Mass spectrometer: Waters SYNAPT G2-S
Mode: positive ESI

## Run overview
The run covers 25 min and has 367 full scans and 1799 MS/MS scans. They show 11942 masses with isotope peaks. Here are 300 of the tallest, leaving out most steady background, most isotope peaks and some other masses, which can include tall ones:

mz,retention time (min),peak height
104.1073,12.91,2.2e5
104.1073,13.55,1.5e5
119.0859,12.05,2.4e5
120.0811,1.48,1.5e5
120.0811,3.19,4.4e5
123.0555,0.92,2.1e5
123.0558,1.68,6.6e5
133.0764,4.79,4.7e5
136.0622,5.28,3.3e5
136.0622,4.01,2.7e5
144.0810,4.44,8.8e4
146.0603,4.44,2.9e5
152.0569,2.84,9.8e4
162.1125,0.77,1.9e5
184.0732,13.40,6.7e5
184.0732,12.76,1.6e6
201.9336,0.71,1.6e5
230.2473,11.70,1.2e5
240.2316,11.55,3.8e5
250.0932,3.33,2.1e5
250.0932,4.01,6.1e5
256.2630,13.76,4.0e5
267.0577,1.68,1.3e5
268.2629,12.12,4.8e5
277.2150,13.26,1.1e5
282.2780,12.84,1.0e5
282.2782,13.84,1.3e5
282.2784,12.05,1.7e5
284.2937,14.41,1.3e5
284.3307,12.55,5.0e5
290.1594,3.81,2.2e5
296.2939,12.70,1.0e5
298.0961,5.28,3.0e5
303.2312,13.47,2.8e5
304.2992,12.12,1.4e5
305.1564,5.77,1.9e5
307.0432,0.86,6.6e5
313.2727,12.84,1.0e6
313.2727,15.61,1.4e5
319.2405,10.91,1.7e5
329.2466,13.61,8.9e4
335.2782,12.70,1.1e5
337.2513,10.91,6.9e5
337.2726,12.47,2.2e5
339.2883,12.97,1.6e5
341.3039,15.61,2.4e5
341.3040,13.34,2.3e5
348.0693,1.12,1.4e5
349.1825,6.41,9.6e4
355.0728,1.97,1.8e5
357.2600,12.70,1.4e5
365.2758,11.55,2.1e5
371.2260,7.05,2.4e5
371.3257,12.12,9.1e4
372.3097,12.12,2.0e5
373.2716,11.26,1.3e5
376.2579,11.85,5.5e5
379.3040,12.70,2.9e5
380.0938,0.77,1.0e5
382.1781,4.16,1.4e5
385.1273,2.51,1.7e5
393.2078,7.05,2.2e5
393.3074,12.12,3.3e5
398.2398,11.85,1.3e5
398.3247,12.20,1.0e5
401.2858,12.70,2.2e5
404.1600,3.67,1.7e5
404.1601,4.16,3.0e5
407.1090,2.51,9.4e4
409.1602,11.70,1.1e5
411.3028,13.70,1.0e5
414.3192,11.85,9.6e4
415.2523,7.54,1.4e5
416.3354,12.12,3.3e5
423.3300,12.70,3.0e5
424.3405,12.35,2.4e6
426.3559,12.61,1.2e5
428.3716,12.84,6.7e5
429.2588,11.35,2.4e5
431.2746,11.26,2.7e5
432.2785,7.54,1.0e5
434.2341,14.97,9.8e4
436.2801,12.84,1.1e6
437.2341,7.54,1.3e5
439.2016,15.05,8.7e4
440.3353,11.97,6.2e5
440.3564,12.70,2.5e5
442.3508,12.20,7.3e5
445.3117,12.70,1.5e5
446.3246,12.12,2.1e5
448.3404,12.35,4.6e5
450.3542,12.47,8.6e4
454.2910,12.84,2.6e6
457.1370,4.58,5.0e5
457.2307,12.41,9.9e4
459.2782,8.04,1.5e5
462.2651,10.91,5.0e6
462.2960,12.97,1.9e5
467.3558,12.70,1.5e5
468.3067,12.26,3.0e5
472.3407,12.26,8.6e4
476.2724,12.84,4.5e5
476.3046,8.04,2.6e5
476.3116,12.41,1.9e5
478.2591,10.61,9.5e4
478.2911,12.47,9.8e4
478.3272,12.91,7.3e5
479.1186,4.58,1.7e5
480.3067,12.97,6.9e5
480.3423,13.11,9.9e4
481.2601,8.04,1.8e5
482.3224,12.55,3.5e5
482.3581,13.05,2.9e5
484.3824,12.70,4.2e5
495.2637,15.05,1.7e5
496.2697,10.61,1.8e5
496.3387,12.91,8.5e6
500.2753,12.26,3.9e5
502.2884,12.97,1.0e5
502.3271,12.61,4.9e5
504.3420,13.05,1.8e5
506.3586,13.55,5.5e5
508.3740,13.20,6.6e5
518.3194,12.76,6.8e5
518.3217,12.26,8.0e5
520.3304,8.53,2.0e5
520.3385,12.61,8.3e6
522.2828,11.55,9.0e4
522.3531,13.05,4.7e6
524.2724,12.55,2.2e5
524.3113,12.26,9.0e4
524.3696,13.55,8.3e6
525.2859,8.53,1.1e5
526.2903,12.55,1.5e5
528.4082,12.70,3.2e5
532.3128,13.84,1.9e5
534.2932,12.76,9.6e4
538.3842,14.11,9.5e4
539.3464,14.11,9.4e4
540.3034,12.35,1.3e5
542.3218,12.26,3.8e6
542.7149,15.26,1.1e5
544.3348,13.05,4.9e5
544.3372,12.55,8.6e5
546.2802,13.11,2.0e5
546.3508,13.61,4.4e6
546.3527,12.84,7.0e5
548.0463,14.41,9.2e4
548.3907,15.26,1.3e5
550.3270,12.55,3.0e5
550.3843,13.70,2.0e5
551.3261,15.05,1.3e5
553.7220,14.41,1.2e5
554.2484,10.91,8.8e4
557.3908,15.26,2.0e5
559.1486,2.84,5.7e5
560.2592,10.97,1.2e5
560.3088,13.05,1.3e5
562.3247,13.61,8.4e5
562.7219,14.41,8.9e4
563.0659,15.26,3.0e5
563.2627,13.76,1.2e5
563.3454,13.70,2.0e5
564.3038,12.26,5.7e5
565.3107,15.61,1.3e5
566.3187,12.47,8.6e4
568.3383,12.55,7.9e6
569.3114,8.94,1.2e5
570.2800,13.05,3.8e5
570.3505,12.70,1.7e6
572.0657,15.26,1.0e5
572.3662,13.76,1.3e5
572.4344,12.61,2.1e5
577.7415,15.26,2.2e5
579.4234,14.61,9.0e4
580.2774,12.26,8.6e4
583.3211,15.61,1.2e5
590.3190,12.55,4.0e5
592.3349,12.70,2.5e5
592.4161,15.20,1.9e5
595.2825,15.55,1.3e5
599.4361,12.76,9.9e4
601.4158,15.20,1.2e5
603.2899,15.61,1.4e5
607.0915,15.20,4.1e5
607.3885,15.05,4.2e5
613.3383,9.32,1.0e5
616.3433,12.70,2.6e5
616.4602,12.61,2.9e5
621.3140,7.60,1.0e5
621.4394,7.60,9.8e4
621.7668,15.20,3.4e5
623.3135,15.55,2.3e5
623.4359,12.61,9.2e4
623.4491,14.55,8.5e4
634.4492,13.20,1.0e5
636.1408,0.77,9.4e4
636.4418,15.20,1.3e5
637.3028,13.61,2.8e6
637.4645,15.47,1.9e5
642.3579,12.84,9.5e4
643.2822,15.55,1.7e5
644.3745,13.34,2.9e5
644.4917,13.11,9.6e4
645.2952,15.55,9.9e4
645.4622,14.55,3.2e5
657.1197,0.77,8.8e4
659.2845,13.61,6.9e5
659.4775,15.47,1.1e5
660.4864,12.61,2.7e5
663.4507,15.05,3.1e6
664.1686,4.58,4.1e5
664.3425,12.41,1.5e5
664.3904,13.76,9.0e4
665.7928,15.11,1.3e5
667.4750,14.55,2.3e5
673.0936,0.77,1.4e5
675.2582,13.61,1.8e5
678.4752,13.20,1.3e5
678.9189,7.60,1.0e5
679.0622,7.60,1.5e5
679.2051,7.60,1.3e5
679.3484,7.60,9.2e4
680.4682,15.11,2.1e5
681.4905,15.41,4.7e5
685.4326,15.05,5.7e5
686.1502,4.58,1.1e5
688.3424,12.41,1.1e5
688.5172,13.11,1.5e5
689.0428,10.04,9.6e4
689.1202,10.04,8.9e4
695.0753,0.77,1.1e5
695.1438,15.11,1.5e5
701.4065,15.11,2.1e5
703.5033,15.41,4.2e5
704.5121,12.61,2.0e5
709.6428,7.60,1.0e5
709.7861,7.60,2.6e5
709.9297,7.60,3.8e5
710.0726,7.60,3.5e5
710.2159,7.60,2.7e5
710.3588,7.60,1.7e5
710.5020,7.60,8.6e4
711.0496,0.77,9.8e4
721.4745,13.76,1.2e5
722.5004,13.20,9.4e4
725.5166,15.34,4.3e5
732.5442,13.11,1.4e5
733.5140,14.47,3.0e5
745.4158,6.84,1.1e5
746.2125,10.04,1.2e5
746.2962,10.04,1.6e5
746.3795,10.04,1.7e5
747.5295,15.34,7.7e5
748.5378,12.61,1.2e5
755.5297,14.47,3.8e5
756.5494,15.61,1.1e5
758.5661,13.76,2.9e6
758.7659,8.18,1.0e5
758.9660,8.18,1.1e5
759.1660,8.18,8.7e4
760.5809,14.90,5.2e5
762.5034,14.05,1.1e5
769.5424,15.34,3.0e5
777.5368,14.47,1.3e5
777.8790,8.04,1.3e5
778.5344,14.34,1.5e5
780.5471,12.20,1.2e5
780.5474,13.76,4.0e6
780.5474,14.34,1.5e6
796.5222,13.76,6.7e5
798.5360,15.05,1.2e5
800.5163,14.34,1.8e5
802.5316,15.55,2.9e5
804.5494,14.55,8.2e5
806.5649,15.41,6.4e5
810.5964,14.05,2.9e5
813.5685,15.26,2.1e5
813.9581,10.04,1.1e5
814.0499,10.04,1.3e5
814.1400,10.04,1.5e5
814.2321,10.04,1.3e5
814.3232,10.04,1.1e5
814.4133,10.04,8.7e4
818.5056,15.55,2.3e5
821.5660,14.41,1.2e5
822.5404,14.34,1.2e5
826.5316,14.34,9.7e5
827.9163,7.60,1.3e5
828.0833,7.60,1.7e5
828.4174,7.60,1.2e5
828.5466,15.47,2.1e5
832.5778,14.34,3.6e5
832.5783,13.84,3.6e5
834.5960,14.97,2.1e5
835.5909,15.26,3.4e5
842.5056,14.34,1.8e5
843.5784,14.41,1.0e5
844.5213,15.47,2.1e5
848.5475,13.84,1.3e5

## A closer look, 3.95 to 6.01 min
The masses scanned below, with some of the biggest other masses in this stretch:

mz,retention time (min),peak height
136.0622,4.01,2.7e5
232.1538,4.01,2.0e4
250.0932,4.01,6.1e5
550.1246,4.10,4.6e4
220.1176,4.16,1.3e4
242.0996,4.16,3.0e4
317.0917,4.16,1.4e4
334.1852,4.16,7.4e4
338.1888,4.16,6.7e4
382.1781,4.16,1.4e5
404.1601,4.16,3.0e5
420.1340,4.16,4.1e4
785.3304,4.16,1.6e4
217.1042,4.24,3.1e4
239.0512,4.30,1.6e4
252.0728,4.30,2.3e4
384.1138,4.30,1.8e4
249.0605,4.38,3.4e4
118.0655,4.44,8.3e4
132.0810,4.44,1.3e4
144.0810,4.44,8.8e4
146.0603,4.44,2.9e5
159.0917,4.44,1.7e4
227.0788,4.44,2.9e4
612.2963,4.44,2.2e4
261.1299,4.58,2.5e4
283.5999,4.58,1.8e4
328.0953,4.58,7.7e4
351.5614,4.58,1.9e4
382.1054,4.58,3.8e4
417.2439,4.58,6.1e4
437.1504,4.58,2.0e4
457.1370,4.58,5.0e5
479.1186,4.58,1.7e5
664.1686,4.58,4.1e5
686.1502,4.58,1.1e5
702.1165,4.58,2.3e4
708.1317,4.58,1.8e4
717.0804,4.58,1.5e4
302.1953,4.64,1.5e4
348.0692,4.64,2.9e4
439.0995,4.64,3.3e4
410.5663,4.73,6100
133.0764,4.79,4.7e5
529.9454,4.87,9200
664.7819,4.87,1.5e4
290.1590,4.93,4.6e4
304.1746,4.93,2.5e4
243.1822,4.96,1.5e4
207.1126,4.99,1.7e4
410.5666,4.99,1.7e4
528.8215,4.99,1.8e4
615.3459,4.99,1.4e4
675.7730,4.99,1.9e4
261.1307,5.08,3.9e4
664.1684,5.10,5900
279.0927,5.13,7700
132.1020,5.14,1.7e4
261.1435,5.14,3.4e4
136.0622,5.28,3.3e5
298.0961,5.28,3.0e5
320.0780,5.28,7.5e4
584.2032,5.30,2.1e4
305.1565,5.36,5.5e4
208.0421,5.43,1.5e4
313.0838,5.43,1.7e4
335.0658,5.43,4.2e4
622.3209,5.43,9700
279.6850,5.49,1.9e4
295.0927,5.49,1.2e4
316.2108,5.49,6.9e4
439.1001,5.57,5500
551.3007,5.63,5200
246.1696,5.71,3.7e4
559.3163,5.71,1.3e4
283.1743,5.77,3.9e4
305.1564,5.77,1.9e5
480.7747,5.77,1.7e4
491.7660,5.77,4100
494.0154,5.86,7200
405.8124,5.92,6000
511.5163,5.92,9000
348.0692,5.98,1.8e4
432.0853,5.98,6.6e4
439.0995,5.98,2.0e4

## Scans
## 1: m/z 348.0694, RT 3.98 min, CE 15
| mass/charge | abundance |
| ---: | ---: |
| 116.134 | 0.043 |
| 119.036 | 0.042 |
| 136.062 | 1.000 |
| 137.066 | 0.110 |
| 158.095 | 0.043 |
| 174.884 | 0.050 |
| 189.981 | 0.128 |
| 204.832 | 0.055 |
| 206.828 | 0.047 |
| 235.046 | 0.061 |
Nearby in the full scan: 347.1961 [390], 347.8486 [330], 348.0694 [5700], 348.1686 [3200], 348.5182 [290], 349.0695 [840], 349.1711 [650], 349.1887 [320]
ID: C10H15N5O7P+; most likely C10H14N5O7P as [M+H]+. No structure assigned. The spectrum may be mixed.

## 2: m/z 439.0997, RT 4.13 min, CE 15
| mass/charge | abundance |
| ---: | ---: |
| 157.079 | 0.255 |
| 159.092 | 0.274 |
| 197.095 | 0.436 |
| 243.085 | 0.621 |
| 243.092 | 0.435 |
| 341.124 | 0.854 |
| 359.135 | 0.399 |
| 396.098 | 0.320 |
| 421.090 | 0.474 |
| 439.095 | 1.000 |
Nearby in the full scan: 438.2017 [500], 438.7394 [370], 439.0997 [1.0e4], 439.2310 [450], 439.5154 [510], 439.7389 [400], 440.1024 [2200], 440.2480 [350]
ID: Neutral losses: HNCO to 396.098, HPO3 to 359.135, H3PO4 to 341.124. Ranked ion formulas (unconfirmed): C17H20N4O8P+, score 0.57. Assuming C17H20N4O8P+: assigned ions: 421.090 C17H18N4O7P+, 396.098 C16H19N3O7P+, 359.135 C17H19N4O5+, 341.124 C17H17N4O4+, 243.092 C10H16N2O3P+, 159.092 C10H11N2+. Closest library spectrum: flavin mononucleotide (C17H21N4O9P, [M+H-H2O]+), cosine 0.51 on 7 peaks; too weak to name it.

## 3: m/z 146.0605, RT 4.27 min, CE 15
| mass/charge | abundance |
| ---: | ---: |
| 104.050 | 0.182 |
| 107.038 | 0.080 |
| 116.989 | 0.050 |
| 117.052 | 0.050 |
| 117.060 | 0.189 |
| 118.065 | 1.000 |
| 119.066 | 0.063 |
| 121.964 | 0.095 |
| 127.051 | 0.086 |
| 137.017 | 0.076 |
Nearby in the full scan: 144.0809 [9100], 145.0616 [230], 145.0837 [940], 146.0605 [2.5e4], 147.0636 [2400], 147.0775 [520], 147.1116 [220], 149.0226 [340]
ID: The ion is C9H8NO+. This scan alone may not settle the call.
Peaks: m/z 104.050 C7H6N+ loss of C2H2O; m/z 118.065 C8H8N+ loss of CO

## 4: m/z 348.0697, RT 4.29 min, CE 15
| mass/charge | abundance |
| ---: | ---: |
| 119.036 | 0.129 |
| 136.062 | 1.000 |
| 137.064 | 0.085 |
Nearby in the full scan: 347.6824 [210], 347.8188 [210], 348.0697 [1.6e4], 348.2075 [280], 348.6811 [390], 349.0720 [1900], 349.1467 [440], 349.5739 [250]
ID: [M+H]+ of C10H14N5O7P; probably adenosine 5'-monophosphate, Nc1ncnc2c1ncn2C1OC(COP(=O)(O)O)C(O)C1O or a near isomer.
Peaks: m/z 136.062 C5H6N5+
Candidates for C10H14N5O7P [M+H]+, with the chance of each: adenosine 5'-monophosphate, Nc1ncnc2c1ncn2C1OC(COP(=O)(O)O)C(O)C1O: 28%; 3'-AMP, Nc1ncnc2c1ncn2C1OC(CO)C(OP(=O)(O)O)C1O: 5%; 2'-Adenylic acid, Nc1ncnc2c1ncn2C1OC(CO)C(O)C1OP(=O)(O)O: 4%; other: 63%

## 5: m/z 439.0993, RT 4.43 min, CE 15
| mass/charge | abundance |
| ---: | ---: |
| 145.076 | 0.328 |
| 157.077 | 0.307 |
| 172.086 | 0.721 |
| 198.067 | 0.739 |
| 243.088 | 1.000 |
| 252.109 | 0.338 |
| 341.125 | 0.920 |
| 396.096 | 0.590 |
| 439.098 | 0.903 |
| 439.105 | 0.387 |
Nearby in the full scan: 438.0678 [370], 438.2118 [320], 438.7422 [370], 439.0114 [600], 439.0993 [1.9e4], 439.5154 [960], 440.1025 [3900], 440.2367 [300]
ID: C17H20N4O8P+; most likely C17H19N4O8P as [M+H]+. No structure assigned.

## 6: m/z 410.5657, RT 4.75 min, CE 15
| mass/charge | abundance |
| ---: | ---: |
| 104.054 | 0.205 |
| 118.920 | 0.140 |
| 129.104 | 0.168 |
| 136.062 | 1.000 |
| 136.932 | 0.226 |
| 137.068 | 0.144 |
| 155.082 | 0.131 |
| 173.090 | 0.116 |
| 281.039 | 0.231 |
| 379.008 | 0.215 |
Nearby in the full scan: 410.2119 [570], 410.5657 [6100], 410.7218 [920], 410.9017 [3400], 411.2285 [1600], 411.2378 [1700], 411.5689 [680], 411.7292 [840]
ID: No formula scored well. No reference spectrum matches. The spectrum may be mixed.

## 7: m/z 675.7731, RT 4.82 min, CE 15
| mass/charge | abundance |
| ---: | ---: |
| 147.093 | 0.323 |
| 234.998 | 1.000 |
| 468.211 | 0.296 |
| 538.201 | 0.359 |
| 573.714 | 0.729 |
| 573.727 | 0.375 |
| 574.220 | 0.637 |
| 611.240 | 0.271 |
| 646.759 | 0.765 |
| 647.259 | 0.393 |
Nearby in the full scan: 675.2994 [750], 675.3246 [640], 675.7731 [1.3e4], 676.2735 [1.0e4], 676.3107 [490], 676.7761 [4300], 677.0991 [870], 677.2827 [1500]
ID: Likely multiply charged ion. Another ion of the same compound would help confirm this. The spectrum may be mixed.

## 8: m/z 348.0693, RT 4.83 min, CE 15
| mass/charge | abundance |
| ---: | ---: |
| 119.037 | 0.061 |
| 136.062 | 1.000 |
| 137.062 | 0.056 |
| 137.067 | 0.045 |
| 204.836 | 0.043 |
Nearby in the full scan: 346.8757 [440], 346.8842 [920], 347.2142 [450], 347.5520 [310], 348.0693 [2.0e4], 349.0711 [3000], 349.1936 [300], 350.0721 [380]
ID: [M+H]+ of C10H14N5O7P; probably adenosine 5'-monophosphate, Nc1ncnc2c1ncn2C1OC(COP(=O)(O)O)C(O)C1O or a near isomer.
Peaks: m/z 136.062 C5H6N5+
Candidates for C10H14N5O7P [M+H]+, with the chance of each: adenosine 5'-monophosphate, Nc1ncnc2c1ncn2C1OC(COP(=O)(O)O)C(O)C1O: 28%; 3'-AMP, Nc1ncnc2c1ncn2C1OC(CO)C(OP(=O)(O)O)C1O: 5%; 2'-Adenylic acid, Nc1ncnc2c1ncn2C1OC(CO)C(O)C1OP(=O)(O)O: 4%; other: 63%

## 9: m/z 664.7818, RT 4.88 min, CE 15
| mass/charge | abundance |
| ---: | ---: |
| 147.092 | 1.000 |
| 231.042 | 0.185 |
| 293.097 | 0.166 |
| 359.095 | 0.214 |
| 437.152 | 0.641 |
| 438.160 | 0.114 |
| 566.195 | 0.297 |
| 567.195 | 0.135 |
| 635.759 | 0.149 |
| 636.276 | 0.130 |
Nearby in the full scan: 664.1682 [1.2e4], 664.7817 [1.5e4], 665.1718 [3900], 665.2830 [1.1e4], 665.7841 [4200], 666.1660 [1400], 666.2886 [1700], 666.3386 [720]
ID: Likely multiply charged ion. Another ion of the same compound would help confirm this. The spectrum may be mixed.

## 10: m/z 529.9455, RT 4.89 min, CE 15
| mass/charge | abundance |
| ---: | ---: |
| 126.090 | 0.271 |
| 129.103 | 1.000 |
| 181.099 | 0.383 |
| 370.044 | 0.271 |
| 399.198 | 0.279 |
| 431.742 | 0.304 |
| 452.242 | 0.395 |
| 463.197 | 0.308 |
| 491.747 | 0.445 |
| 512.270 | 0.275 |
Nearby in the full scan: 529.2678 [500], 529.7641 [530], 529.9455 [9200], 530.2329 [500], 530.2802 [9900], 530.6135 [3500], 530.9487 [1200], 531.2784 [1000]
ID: Likely multiply charged ion. Another ion of the same compound would help confirm this. The spectrum may be mixed.

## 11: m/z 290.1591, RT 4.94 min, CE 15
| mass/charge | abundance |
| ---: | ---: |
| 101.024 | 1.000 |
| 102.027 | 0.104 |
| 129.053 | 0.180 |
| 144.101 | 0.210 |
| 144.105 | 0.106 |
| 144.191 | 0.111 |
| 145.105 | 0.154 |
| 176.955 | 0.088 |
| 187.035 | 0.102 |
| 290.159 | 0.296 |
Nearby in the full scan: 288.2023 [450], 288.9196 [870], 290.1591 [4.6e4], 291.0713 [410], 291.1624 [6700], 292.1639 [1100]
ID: Ion formula probably C13H24NO6+.
Peaks: m/z 101.024 C4H5O3+; m/z 144.101 C7H14NO2+; m/z 290.159 precursor

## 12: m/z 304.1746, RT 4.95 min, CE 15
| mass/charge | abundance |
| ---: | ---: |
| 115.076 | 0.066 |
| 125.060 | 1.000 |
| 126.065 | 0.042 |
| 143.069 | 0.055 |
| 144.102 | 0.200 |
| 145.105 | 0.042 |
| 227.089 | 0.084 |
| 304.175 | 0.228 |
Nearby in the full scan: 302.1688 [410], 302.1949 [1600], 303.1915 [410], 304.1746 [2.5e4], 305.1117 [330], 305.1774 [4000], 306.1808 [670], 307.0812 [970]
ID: Likely the lipid CAR 7:1;O2 (C14H25NO6, [M+H]+).
Peaks: m/z 115.076 C6H11O2+; m/z 125.060 C7H9O2+; m/z 144.102 C7H14NO2+; m/z 304.175 precursor

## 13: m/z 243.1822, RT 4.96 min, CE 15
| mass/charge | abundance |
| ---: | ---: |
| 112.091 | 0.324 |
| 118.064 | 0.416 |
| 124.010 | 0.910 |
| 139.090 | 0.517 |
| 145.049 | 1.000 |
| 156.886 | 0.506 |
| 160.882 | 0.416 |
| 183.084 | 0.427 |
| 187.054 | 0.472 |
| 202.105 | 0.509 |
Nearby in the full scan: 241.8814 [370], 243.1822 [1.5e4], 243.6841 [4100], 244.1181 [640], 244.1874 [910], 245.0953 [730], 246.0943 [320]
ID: No formula scored well. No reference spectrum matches.

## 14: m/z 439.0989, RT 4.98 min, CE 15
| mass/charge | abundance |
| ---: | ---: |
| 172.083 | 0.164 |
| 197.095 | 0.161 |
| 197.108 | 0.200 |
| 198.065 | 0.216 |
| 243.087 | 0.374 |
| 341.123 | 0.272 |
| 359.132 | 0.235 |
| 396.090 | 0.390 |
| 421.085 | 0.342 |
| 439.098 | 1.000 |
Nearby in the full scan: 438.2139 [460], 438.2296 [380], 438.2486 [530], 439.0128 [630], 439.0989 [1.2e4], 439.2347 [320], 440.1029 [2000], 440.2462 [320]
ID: Neutral losses: H3PO4 to 341.123. No formula scored well. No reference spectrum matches.

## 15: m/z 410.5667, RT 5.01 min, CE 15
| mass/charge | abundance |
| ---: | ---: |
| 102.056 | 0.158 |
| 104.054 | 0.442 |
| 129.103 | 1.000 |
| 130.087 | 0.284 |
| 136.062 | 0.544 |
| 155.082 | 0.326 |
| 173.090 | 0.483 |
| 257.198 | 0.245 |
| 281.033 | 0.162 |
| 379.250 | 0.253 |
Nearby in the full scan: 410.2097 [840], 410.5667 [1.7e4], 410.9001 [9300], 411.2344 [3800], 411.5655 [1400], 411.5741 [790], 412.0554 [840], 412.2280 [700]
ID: Low-mass fragments fit 102.056 C4H8NO2+. No formula scored well. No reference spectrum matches. The spectrum may be mixed.

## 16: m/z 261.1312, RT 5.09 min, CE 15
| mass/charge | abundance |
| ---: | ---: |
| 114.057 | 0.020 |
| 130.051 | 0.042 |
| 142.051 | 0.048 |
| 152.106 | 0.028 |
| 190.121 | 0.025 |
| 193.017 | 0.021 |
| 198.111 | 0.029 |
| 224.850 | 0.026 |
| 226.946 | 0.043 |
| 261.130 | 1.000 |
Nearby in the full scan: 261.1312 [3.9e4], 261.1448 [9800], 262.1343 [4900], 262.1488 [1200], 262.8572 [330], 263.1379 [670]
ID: No formula scored well. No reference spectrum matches.

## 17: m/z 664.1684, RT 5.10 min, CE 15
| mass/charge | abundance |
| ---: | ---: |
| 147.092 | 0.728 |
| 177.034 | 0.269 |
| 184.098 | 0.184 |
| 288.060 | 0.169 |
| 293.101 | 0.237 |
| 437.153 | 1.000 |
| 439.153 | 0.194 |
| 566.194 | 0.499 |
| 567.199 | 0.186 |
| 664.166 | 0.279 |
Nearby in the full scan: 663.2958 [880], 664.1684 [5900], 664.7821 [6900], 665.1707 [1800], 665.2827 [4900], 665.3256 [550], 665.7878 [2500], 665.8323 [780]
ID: Neutral losses: H3PO4 to 566.194. No formula scored well. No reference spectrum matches. The spectrum may be mixed.

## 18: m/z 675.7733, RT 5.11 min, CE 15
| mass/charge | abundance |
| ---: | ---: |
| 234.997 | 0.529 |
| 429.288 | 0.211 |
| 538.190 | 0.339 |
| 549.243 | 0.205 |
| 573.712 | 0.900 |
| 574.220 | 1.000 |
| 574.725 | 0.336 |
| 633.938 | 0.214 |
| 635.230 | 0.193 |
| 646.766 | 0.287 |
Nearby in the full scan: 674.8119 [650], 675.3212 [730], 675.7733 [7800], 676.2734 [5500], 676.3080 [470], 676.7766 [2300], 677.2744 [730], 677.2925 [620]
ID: Likely multiply charged ion. Another ion of the same compound would help confirm this. The spectrum may be mixed.

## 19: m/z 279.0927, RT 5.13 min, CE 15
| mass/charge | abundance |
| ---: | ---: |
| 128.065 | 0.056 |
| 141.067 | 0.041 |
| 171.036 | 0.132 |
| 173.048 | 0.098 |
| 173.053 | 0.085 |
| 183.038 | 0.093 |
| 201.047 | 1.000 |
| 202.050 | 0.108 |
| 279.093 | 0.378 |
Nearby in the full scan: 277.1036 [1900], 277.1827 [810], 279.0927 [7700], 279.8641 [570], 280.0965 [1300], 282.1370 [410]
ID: [M+H]+ of C18H15OP; best candidate, uncertain: Triphenylphosphine oxide, O=P(c1ccccc1)(c1ccccc1)c1ccccc1. This scan alone may not settle the call.
Peaks: m/z 201.047 C12H10OP+ loss of C6H6; m/z 279.093 precursor
Candidates for C18H15OP [M+H]+, with the chance of each: Triphenylphosphine oxide, O=P(c1ccccc1)(c1ccccc1)c1ccccc1: 70%; other: 30%

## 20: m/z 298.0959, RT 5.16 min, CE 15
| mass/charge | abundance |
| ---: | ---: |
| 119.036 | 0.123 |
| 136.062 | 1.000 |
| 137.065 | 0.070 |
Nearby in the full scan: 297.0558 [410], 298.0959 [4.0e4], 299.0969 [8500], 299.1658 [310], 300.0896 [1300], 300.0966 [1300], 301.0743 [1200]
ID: Likely 5'-methylthioadenosine, CSCC1OC(n2cnc3c(N)ncnc32)C(O)C1O (C11H15N5O3S, [M+H]+).
Peaks: m/z 119.036 C5H3N4+; m/z 136.062 C5H6N5+ protonated adenine
Candidates for C11H15N5O3S [M+H]+, with the chance of each: 5'-methylthioadenosine, CSCC1OC(n2cnc3c(N)ncnc32)C(O)C1O: 73%; other: 27%

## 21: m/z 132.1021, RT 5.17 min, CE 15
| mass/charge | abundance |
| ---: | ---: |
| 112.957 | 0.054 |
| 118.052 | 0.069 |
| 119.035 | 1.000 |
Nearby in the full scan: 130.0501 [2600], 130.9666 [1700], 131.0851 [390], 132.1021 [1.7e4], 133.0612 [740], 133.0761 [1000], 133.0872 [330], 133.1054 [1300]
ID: Ion formula probably C6H14NO2+. Much of the strong signal is not assigned to this ion.

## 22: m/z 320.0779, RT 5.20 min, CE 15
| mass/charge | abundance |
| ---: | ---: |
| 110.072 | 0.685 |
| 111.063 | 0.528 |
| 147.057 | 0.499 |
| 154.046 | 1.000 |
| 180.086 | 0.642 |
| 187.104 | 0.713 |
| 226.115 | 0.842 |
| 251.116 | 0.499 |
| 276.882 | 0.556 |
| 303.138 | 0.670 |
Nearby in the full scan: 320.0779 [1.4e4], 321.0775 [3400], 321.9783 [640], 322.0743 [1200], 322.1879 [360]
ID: Appears at about the same time as scan 20, and together they fit one molecule, C11H15N5O3S, as [M+H]+ there and [M+Na]+ here. So this ion is probably C11H15N5NaO3S+.

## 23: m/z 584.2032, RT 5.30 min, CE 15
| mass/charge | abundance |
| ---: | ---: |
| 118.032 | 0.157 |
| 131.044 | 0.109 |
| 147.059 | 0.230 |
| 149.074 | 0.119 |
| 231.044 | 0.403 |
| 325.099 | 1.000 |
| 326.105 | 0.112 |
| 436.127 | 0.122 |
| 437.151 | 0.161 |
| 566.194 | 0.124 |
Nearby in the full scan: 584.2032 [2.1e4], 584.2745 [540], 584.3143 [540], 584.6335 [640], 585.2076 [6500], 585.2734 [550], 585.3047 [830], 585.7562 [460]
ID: Ion formula probably C21H38N5O10S2+.
Peaks: m/z 118.032 C4H8NOS+; m/z 147.059 C5H11N2OS+; m/z 149.074 C5H13N2OS+; m/z 566.194 C21H36N5O9S2+ loss of H2O

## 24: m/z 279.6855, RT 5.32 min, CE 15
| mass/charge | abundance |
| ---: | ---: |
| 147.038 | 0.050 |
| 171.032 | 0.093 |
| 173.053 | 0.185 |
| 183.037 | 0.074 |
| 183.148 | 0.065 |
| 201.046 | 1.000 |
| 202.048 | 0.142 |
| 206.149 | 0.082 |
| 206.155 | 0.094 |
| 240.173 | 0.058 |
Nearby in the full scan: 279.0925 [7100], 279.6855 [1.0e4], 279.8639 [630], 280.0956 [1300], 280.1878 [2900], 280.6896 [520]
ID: Likely multiply charged ion. Another ion of the same compound would help confirm this. The spectrum may be mixed.

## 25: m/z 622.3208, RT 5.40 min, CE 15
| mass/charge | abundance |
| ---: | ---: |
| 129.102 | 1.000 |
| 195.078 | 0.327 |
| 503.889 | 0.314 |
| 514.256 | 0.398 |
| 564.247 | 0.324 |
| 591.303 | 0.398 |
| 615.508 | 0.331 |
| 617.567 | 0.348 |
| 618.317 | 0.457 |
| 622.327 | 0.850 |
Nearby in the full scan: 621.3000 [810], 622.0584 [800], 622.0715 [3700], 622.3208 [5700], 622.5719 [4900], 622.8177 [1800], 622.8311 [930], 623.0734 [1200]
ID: No formula scored well. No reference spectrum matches. The spectrum may be mixed.

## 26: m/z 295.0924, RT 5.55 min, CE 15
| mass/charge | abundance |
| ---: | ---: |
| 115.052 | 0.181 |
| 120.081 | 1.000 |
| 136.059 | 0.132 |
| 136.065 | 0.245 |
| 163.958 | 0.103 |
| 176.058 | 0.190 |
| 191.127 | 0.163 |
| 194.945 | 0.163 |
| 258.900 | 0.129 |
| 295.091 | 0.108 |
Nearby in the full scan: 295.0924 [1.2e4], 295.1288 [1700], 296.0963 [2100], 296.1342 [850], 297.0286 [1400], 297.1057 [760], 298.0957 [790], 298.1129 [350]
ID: The ion is C14H11N6O2+. This scan alone may not settle the call.

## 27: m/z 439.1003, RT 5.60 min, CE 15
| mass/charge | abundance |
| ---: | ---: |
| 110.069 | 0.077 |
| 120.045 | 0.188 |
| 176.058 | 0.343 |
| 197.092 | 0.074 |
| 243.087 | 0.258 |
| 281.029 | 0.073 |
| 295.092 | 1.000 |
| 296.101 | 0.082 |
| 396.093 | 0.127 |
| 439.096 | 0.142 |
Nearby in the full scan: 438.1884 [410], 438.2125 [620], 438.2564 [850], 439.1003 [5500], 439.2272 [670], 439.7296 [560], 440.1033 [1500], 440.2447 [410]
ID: The ion is C17H20N4O8P+. This scan alone may not settle the call. The spectrum may be mixed.

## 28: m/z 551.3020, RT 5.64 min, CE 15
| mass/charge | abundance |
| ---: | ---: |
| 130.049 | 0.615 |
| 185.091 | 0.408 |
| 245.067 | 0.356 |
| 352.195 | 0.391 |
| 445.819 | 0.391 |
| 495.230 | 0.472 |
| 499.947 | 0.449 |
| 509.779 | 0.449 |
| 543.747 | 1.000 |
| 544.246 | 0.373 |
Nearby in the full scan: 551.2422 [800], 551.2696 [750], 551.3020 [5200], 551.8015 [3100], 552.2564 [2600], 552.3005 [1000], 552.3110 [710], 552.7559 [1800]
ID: Ion formula probably C28H39N8O4+. This scan alone may not settle the call. The spectrum may be mixed.

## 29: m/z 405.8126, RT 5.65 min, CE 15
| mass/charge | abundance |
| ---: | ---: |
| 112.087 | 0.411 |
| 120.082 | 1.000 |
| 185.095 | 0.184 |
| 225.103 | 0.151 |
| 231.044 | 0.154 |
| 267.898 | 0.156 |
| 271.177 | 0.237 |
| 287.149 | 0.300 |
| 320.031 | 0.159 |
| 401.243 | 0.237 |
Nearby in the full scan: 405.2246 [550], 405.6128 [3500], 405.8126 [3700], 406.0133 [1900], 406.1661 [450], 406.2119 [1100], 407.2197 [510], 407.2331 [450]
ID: Low-mass fragments fit 120.082 C8H10N+. Commonly read as 120.082 (phenylalanine immonium), though other structures fit. No formula scored well. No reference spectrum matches. The spectrum may be mixed.

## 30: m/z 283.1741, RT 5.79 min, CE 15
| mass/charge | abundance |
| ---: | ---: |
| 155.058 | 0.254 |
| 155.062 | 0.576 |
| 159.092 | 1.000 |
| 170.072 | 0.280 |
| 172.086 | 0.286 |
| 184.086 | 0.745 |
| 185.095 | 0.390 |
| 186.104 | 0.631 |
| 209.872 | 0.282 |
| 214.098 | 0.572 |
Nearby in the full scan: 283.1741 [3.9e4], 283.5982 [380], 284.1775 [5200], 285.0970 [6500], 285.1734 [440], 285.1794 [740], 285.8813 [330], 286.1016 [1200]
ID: Ranked ion formulas (unconfirmed): C13H23N4O3+, score 0.15. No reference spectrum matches.

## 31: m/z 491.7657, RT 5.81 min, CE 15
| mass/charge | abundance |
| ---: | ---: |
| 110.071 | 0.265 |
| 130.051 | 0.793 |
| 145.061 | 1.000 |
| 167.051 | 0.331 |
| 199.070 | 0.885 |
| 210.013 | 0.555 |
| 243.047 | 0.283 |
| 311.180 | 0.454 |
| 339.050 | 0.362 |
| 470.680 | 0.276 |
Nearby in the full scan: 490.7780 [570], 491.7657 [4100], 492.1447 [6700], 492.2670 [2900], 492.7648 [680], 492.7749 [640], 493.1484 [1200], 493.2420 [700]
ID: Low-mass fragments fit 130.051 C5H8NO3+. No formula scored well. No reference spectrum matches. The spectrum may be mixed.

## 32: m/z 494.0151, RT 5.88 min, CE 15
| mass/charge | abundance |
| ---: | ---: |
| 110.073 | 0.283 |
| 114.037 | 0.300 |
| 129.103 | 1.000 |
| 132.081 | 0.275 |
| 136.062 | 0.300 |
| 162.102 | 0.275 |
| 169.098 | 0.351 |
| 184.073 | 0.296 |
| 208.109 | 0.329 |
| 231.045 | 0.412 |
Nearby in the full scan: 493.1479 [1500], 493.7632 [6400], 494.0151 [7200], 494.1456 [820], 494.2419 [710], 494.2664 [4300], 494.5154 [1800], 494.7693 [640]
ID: Low-mass fragments fit 132.081 C9H10N+. No formula scored well. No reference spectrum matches. The spectrum may be mixed.

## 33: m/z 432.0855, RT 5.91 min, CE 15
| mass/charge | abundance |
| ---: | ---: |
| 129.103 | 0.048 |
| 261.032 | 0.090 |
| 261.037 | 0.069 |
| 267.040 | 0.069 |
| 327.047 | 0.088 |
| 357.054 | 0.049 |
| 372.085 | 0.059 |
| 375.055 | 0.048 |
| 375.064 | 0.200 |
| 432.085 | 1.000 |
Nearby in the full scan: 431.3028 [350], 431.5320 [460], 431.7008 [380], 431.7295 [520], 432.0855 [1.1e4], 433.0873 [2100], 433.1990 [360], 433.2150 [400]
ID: C14H23N3NaO7S2+; most likely C14H23N3O7S2 as [M+Na]+. No structure assigned. This scan alone may not settle the call.
Peaks: m/z 129.103 C6H13N2O+; m/z 357.054 C12H18N2NaO5S2+ loss of C2H5NO2; m/z 372.085 C12H19N3NaO7S+ loss of C2H4S; m/z 375.055 C13H20NaO7S2+ loss of CH3N3; m/z 432.085 precursor
Candidates for C14H23N3O7S2 [M+Na]+, with the chance of each: CCSSCC(NC(=O)CCC(NC(C)=O)C(=O)O)C(=O)NCC(=O)O (in silico): 16%; other: 84%

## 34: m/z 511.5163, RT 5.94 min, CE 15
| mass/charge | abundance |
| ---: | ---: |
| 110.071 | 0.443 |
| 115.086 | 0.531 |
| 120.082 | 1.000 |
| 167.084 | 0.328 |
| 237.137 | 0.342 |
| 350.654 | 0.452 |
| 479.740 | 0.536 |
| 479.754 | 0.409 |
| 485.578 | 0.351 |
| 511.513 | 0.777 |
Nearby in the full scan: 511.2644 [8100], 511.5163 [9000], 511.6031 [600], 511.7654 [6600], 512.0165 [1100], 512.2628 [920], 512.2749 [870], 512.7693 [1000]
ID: Low-mass fragments fit 120.082 C8H10N+, 115.086 C5H11N2O+. Commonly read as 120.082 (phenylalanine immonium), though other structures fit. No formula scored well. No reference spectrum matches. The spectrum may be mixed.

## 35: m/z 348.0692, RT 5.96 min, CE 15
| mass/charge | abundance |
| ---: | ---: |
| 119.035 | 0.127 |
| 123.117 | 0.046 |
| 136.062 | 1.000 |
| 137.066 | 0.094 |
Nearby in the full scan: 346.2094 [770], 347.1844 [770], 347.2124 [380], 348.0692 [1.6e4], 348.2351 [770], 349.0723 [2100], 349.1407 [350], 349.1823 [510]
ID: [M+H]+ of C10H14N5O7P; probably adenosine 5'-monophosphate, Nc1ncnc2c1ncn2C1OC(COP(=O)(O)O)C(O)C1O or a near isomer.
Candidates for C10H14N5O7P [M+H]+, with the chance of each: adenosine 5'-monophosphate, Nc1ncnc2c1ncn2C1OC(COP(=O)(O)O)C(O)C1O: 28%; 3'-AMP, Nc1ncnc2c1ncn2C1OC(CO)C(OP(=O)(O)O)C1O: 5%; 2'-Adenylic acid, Nc1ncnc2c1ncn2C1OC(CO)C(O)C1OP(=O)(O)O: 4%; other: 63%

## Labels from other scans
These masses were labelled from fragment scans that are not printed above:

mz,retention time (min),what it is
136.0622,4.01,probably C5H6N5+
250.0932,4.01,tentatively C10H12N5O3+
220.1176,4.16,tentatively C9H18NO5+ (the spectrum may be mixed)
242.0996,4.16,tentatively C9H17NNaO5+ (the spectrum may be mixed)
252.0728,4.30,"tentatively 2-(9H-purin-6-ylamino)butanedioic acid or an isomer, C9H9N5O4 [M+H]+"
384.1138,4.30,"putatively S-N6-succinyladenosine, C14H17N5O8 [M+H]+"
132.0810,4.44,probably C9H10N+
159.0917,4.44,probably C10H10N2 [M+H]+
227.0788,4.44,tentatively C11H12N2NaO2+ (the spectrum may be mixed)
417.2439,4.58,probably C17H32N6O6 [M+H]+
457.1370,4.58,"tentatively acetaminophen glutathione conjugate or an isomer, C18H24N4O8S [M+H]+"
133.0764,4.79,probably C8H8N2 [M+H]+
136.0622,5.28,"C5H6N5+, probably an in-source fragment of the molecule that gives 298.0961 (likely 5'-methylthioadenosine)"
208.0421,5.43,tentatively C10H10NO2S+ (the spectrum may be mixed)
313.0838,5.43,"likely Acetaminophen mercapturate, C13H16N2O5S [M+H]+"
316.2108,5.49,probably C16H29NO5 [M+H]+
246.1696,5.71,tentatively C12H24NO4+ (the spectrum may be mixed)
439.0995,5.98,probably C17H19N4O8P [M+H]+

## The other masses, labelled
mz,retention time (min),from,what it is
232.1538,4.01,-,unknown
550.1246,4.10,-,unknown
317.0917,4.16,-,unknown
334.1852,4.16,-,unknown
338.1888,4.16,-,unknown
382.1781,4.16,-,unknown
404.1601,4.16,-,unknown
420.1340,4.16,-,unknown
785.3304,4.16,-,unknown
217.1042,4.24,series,"probably a PEG-type polymer or detergent, one of a series 44.026 Da apart in neutral mass"
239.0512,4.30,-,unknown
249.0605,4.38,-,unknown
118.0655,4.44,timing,probably an in-source fragment of the molecule that gives 146.0603 (C9H8NO+)
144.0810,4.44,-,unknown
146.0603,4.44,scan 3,probably C9H8NO+
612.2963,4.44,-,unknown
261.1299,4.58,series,"probably a PEG-type polymer or detergent, one of a series 44.026 Da apart in neutral mass"
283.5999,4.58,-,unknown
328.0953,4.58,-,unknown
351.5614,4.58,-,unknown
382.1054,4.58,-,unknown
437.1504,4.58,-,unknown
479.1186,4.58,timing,probably [M+Na]+ of the molecule that gives 457.1370 (tentatively acetaminophen glutathione conjugate or an isomer)
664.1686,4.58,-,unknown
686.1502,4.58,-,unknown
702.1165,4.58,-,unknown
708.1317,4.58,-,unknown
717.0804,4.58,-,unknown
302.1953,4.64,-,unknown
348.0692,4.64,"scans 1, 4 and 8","likely adenosine 5'-monophosphate or an isomer, C10H14N5O7P [M+H]+"
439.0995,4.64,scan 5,probably C17H19N4O8P [M+H]+
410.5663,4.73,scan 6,unknown
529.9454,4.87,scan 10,probably a multiply charged ion
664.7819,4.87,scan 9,probably a multiply charged ion
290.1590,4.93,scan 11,tentatively C13H24NO6+
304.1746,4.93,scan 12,"likely CAR 7:1;O2, C14H25NO6 [M+H]+"
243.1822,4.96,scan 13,unknown
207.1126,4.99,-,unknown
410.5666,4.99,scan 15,unknown
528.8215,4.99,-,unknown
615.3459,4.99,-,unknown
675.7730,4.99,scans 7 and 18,probably a multiply charged ion
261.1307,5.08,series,"probably a PEG-type polymer or detergent, one of a series 44.026 Da apart in neutral mass"
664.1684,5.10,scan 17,unknown
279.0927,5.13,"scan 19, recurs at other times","tentatively Triphenylphosphine oxide, C18H15OP [M+H]+, usually a lab contaminant (perhaps background, or a peak's tail)"
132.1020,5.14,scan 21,tentatively C6H14NO2+ (the spectrum may be mixed)
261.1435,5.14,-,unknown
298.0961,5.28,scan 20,"likely 5'-methylthioadenosine, C11H15N5O3S [M+H]+"
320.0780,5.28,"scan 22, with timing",probably [M+Na]+ of the molecule that gives 298.0961 (likely 5'-methylthioadenosine)
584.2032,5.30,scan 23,tentatively C21H38N5O10S2+
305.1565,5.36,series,"probably a PEG-type polymer or detergent, one of a series 44.026 Da apart in neutral mass"
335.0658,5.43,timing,probably [M+Na]+ of the molecule that gives 313.0838 (likely Acetaminophen mercapturate)
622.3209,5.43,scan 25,unknown
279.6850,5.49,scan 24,probably a multiply charged ion
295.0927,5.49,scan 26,probably C14H11N6O2+
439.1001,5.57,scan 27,probably C17H20N4O8P+ (the spectrum may be mixed)
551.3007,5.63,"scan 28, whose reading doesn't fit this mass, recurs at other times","unknown (perhaps background, or a peak's tail)"
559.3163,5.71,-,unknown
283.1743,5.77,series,"probably a PEG-type polymer or detergent, one of a series 44.026 Da apart in neutral mass"
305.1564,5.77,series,"probably a PEG-type polymer or detergent, one of a series 44.026 Da apart in neutral mass"
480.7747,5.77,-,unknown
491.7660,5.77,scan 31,unknown
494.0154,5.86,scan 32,unknown
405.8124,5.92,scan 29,unknown
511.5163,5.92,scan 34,unknown
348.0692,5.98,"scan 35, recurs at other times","likely adenosine 5'-monophosphate or an isomer, C10H14N5O7P [M+H]+ (perhaps background, or a peak's tail)"
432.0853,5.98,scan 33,probably C14H23N3O7S2 [M+Na]+

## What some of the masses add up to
- At 4.58 min, 2 masses probably come from one molecule, tentatively acetaminophen glutathione conjugate or an isomer (C18H24N4O8S): 457.1370 [M+H]+ and 479.1186 [M+Na]+.
- At 5.28 min, 3 masses probably come from one molecule, likely 5'-methylthioadenosine (C11H15N5O3S): 298.0961 [M+H]+, 320.0780 [M+Na]+ and 136.0622 fragment.
- At 5.43 min, 2 masses probably come from one molecule, likely Acetaminophen mercapturate (C13H16N2O5S): 313.0838 [M+H]+ and 335.0658 [M+Na]+.